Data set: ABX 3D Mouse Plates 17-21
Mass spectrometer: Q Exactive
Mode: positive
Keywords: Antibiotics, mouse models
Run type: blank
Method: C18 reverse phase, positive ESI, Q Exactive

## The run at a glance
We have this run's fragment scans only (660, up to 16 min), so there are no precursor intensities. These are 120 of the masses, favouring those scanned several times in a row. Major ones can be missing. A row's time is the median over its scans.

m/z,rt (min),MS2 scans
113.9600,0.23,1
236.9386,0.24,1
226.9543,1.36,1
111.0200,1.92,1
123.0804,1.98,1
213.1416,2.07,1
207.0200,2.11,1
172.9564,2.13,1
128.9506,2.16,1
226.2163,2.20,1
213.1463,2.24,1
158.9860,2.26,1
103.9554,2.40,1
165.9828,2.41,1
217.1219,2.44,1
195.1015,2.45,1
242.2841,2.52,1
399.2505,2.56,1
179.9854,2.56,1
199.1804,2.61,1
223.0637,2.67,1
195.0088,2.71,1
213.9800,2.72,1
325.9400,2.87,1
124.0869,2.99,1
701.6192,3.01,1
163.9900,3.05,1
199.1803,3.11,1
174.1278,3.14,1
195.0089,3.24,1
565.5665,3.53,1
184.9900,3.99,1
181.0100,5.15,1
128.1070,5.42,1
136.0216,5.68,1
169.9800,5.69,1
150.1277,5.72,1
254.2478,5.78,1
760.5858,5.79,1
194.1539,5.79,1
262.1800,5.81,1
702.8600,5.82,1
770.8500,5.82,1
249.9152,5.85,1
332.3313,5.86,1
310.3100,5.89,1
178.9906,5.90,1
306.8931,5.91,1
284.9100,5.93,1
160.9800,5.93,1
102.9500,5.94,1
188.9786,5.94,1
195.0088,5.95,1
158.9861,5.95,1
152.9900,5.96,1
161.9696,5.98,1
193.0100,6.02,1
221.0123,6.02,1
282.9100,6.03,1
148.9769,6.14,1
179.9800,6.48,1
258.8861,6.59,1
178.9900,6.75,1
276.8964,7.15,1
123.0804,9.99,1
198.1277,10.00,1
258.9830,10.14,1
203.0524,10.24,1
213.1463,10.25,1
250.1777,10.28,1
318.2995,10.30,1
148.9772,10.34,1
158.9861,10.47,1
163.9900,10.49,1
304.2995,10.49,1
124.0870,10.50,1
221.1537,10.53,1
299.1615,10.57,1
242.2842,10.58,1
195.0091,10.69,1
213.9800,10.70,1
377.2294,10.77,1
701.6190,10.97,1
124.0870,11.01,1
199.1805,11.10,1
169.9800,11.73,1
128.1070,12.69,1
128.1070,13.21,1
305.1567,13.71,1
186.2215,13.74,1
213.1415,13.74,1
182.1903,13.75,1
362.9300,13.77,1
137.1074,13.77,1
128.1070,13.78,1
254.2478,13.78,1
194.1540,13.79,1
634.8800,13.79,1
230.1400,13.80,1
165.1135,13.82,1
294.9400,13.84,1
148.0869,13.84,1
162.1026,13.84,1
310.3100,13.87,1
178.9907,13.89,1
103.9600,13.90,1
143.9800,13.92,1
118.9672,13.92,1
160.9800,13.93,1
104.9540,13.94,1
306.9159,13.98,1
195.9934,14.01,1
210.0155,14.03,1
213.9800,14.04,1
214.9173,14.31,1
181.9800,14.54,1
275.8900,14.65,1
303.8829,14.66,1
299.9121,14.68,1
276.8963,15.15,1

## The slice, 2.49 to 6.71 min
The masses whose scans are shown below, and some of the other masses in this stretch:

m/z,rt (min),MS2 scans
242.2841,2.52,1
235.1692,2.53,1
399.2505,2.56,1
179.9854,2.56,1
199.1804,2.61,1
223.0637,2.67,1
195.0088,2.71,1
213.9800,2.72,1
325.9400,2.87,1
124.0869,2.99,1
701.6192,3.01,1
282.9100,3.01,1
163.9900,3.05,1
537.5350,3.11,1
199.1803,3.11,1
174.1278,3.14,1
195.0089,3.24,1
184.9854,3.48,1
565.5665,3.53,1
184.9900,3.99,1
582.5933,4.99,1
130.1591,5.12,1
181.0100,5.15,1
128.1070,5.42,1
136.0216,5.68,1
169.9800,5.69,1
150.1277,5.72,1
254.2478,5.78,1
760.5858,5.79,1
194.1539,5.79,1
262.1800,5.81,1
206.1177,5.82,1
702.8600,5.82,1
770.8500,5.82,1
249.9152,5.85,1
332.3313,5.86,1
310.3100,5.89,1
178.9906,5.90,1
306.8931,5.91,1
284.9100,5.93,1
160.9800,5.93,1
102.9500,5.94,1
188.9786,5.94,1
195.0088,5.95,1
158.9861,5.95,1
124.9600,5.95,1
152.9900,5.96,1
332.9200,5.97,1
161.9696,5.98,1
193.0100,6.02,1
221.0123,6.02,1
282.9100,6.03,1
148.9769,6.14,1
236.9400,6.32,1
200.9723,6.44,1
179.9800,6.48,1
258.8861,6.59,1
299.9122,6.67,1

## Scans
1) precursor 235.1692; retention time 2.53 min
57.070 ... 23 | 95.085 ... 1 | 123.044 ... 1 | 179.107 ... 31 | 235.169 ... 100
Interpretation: [M+H]+ of C15H22O2; a weak lead is 3,5-Ditert-butyl-4-hydroxybenzaldehyde, CC(C)(C)c1cc(C=O)cc(C(C)(C)C)c1O or something close to it. Confidence 0.58.
Chance of each structure for C15H22O2 [M+H]+:
  3,5-Ditert-butyl-4-hydroxybenzaldehyde, CC(C)(C)c1cc(C=O)cc(C(C)(C)C)c1O: 0.44
  3,5-Di-tert-butylsalicylaldehyde, CC(C)(C)c1cc(C=O)c(O)c(C(C)(C)C)c1: 0.06
  not listed: 0.50
Peak assignments:
  m/z 235.169 C15H23O2+ (precursor)
  m/z 179.107 C11H15O2+
  m/z 57.070 C4H9+

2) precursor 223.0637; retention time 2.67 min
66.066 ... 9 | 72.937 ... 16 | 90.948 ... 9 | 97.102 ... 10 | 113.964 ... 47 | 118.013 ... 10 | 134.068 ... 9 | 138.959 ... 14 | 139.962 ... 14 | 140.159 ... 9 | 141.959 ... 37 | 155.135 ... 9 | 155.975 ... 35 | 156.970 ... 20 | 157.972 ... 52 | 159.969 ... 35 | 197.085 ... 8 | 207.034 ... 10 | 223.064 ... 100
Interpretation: Likely inorganic or metal-containing ion. Confidence 0.80.

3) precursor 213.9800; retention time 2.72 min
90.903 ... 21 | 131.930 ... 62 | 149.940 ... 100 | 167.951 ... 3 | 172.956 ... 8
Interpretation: Likely inorganic or metal-containing ion. Confidence 0.80.

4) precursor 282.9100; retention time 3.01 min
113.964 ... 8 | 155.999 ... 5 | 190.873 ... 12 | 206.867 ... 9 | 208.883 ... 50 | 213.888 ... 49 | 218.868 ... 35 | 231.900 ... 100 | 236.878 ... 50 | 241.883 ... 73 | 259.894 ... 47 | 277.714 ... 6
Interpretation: Likely inorganic or metal-containing ion. Confidence 0.80.

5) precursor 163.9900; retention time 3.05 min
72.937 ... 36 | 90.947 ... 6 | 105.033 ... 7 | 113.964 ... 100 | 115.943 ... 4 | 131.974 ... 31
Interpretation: Likely inorganic or metal-containing ion. Confidence 0.80.

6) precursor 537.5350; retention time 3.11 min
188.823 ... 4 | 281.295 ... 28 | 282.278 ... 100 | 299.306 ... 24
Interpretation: [M+H]+ of C34H68N2O2; a weak lead is N-[2-(hexadecanoylamino)ethyl]hexadecanamide, CCCCCCCCCCCCCCCC(=O)NCCNC(=O)CCCCCCCCCCCCCCC or something close to it. Confidence 0.51. Class: Fatty Acyls.
Chance of each structure for C34H68N2O2 [M+H]+:
  N-[2-(hexadecanoylamino)ethyl]hexadecanamide, CCCCCCCCCCCCCCCC(=O)NCCNC(=O)CCCCCCCCCCCCCCC: 0.42
  2-hexyl-N-[2-(2-hexyldecanoylamino)ethyl]decanamide, CCCCCCCCC(CCCCCC)C(=O)NCCNC(=O)C(CCCCCC)CCCCCCCC: 0.04
  not listed: 0.54
Peak assignments:
  m/z 299.306 C18H39N2O+
  m/z 282.278 C18H36NO+
  m/z 281.295 C18H37N2+

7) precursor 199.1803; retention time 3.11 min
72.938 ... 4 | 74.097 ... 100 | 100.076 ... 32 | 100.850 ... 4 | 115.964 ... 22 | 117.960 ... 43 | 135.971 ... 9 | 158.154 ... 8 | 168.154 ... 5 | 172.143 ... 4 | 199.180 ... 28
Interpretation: Ion C11H23N2O+, likely [M+H]+ of C11H22N2O; structure open. Confidence 0.76. Class: Organic carbonic acids and derivatives.
Chance of each structure for C11H22N2O [M+H]+:
  3-cyclohexyl-1,1-diethylurea, CCN(CC)C(=O)NC1CCCCC1: 0.30
  not listed: 0.70
Peak assignments:
  m/z 199.180 C11H23N2O+ (precursor)
  m/z 158.154 C9H20NO+
  m/z 100.076 C5H10NO+
  m/z 74.097 C4H12N+

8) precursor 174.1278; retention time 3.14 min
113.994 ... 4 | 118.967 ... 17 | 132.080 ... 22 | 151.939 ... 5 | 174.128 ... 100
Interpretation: Ion C12H16N+, likely [M+H]+ of C12H15N; structure open.

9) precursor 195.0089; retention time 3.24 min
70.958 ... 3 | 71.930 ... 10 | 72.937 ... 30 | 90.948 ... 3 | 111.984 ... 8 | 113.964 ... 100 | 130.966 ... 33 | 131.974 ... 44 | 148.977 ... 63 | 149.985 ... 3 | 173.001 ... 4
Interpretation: Likely inorganic or metal-containing ion. Confidence 0.80.

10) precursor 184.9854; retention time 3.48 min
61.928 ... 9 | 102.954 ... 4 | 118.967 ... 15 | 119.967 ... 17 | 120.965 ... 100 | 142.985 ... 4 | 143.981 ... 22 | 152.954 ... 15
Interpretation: Likely inorganic or metal-containing ion. Confidence 0.80.

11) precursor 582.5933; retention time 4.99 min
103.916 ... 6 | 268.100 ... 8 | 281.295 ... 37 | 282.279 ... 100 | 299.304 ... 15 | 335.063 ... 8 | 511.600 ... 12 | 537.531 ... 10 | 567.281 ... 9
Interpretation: Ion C36H76N3O2+, likely [M+NH4]+ of C36H72N2O2; structure open. Confidence 0.74.
Chance of each structure for C36H72N2O2 [M+NH4]+:
  N-[2-(hexadecanoylamino)ethyl]octadecanamide, CCCCCCCCCCCCCCCCCC(=O)NCCNC(=O)CCCCCCCCCCCCCCC: 0.37
  not listed: 0.63
Peak assignments:
  m/z 282.279 C18H36NO+
  m/z 281.295 C18H37N2+

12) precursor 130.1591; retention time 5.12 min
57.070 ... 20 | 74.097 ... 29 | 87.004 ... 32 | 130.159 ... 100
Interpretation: The ion is C8H20N+. Confidence 1.00. Class: Organonitrogen compounds.
Peak assignments:
  m/z 130.159 C8H20N+ (precursor)
  m/z 74.097 C4H12N+
  m/z 57.070 C4H9+

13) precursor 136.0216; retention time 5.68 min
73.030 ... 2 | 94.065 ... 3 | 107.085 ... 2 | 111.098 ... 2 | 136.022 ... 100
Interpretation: Ion formula probably C7H6NS+.

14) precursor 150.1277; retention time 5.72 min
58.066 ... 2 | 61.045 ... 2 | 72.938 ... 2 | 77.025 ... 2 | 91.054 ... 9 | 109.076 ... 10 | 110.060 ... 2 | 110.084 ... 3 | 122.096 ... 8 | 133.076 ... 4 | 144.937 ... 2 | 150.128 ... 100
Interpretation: The ion is C10H16N+.

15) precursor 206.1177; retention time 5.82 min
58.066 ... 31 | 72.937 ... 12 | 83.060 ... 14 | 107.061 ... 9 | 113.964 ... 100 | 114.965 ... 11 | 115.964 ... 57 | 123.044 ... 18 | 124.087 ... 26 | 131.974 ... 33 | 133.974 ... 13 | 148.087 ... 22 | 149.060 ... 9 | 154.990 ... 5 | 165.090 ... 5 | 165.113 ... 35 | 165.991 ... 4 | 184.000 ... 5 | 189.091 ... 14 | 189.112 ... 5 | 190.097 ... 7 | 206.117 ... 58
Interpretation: The ion is C12H16NO2+. This scan alone may not settle the call. Much of the strong signal is not assigned to this ion.

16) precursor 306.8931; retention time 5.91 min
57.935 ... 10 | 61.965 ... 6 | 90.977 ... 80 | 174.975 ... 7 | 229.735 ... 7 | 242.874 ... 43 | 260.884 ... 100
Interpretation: Likely inorganic or metal-containing ion. Confidence 0.80.

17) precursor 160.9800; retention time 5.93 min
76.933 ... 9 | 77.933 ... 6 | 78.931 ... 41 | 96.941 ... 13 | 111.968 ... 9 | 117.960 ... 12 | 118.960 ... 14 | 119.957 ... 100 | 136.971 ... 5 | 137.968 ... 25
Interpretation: Likely inorganic or metal-containing ion. Confidence 0.80.

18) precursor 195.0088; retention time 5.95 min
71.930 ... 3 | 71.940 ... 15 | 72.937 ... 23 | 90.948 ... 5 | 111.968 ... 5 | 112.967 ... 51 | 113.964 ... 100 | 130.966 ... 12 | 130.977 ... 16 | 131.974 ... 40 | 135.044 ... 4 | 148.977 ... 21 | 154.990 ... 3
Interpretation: Likely inorganic or metal-containing ion. Confidence 0.80.

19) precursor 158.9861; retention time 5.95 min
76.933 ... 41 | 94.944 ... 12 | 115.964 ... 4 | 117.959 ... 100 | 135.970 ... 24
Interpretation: Likely inorganic or metal-containing ion. Confidence 0.80.

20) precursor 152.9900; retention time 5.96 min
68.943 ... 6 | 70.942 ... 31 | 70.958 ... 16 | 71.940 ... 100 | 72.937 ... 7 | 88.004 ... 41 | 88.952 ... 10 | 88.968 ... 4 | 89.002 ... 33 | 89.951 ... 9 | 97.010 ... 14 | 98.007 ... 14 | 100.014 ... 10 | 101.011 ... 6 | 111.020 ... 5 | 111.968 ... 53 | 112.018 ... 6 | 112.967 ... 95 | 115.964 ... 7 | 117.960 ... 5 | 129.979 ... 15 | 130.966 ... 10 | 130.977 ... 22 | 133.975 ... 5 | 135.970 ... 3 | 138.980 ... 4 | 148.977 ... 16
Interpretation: Likely inorganic or metal-containing ion. Confidence 0.80.

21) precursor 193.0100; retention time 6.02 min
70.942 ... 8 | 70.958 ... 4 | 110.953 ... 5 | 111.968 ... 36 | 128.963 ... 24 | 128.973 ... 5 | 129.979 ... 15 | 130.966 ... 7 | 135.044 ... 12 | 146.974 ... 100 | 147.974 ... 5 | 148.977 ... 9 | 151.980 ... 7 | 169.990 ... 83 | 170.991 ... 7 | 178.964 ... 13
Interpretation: Likely inorganic or metal-containing ion. Confidence 0.80.

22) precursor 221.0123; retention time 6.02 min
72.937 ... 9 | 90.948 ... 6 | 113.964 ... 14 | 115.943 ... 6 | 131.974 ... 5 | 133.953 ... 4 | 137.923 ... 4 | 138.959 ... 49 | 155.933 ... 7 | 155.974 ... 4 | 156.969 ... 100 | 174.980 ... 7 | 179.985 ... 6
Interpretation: Likely inorganic or metal-containing ion. Confidence 0.80.

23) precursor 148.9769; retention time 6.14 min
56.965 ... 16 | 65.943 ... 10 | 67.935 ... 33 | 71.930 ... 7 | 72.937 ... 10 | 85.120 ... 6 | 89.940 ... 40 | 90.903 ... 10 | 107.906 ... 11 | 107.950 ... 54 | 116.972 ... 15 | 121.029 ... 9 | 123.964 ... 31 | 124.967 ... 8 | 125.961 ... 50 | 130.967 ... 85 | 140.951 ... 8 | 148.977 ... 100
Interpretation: Likely inorganic or metal-containing ion. Confidence 0.80.

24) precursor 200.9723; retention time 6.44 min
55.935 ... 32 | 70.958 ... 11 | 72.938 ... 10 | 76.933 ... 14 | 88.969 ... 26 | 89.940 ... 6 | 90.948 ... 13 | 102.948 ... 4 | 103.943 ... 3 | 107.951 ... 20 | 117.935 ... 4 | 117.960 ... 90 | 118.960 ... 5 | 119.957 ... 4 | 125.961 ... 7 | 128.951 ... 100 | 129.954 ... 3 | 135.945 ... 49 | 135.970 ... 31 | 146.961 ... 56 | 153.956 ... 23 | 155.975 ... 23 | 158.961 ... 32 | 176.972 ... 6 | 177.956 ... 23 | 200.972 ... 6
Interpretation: Likely inorganic or metal-containing ion. Confidence 0.80.

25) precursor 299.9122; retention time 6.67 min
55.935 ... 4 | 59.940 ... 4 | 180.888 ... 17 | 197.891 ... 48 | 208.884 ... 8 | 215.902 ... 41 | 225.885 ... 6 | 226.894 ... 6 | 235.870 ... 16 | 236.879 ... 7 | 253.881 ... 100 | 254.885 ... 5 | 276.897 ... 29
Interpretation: Likely inorganic or metal-containing ion. Confidence 0.80.

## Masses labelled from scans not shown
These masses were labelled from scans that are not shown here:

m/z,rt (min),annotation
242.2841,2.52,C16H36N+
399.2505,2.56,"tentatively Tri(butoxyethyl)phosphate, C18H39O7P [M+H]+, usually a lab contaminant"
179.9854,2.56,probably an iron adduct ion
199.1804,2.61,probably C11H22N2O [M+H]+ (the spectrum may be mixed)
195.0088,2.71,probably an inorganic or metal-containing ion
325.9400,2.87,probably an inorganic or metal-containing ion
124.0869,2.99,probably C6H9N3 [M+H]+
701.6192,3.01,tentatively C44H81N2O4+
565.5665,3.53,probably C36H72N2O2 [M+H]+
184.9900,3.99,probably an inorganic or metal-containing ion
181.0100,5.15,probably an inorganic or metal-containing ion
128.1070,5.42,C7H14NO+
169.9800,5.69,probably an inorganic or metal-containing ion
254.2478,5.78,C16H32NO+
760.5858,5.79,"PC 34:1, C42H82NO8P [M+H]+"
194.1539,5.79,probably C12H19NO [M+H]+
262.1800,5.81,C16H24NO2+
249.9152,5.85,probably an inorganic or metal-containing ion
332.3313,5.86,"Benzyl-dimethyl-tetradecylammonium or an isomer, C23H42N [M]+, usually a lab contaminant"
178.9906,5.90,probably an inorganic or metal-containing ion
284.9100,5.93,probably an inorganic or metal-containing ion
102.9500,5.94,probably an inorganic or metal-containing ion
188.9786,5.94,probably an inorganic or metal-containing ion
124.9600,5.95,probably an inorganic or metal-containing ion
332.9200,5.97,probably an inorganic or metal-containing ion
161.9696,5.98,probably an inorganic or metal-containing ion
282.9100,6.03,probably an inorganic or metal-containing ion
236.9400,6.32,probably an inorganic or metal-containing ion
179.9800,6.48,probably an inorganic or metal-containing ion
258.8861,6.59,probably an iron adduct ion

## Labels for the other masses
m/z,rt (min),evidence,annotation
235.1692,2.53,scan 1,"tentatively 3,5-Ditert-butyl-4-hydroxybenzaldehyde or an isomer, C15H22O2 [M+H]+, usually a lab contaminant"
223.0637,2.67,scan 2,probably an inorganic or metal-containing ion
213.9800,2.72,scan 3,probably an inorganic or metal-containing ion
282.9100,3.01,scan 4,probably an inorganic or metal-containing ion
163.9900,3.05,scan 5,probably an inorganic or metal-containing ion
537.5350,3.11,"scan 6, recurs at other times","tentatively N-[2-(hexadecanoylamino)ethyl]hexadecanamide or an isomer, C34H68N2O2 [M+H]+, usually a lab contaminant (perhaps background, or a peak's tail)"
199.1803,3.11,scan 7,probably C11H22N2O [M+H]+
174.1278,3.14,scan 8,probably C12H15N [M+H]+
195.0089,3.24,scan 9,probably an inorganic or metal-containing ion
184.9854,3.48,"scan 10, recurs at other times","probably an inorganic or metal-containing ion (perhaps background, or a peak's tail)"
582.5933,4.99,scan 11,probably C36H72N2O2 [M+NH4]+
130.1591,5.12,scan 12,C8H20N+
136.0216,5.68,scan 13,tentatively C7H6NS+
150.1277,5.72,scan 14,probably C10H16N+
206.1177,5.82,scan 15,probably C12H16NO2+ (the spectrum may be mixed)
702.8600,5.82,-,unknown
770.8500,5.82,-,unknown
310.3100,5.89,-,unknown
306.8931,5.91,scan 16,probably an inorganic or metal-containing ion
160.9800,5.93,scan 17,probably an inorganic or metal-containing ion
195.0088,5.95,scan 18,probably an inorganic or metal-containing ion
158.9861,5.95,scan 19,probably an inorganic or metal-containing ion
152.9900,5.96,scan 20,probably an inorganic or metal-containing ion
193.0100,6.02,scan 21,probably an inorganic or metal-containing ion
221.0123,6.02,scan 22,probably an inorganic or metal-containing ion
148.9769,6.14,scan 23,probably an inorganic or metal-containing ion
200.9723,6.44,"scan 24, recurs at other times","probably an inorganic or metal-containing ion (perhaps background, or a peak's tail)"
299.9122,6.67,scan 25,probably an inorganic or metal-containing ion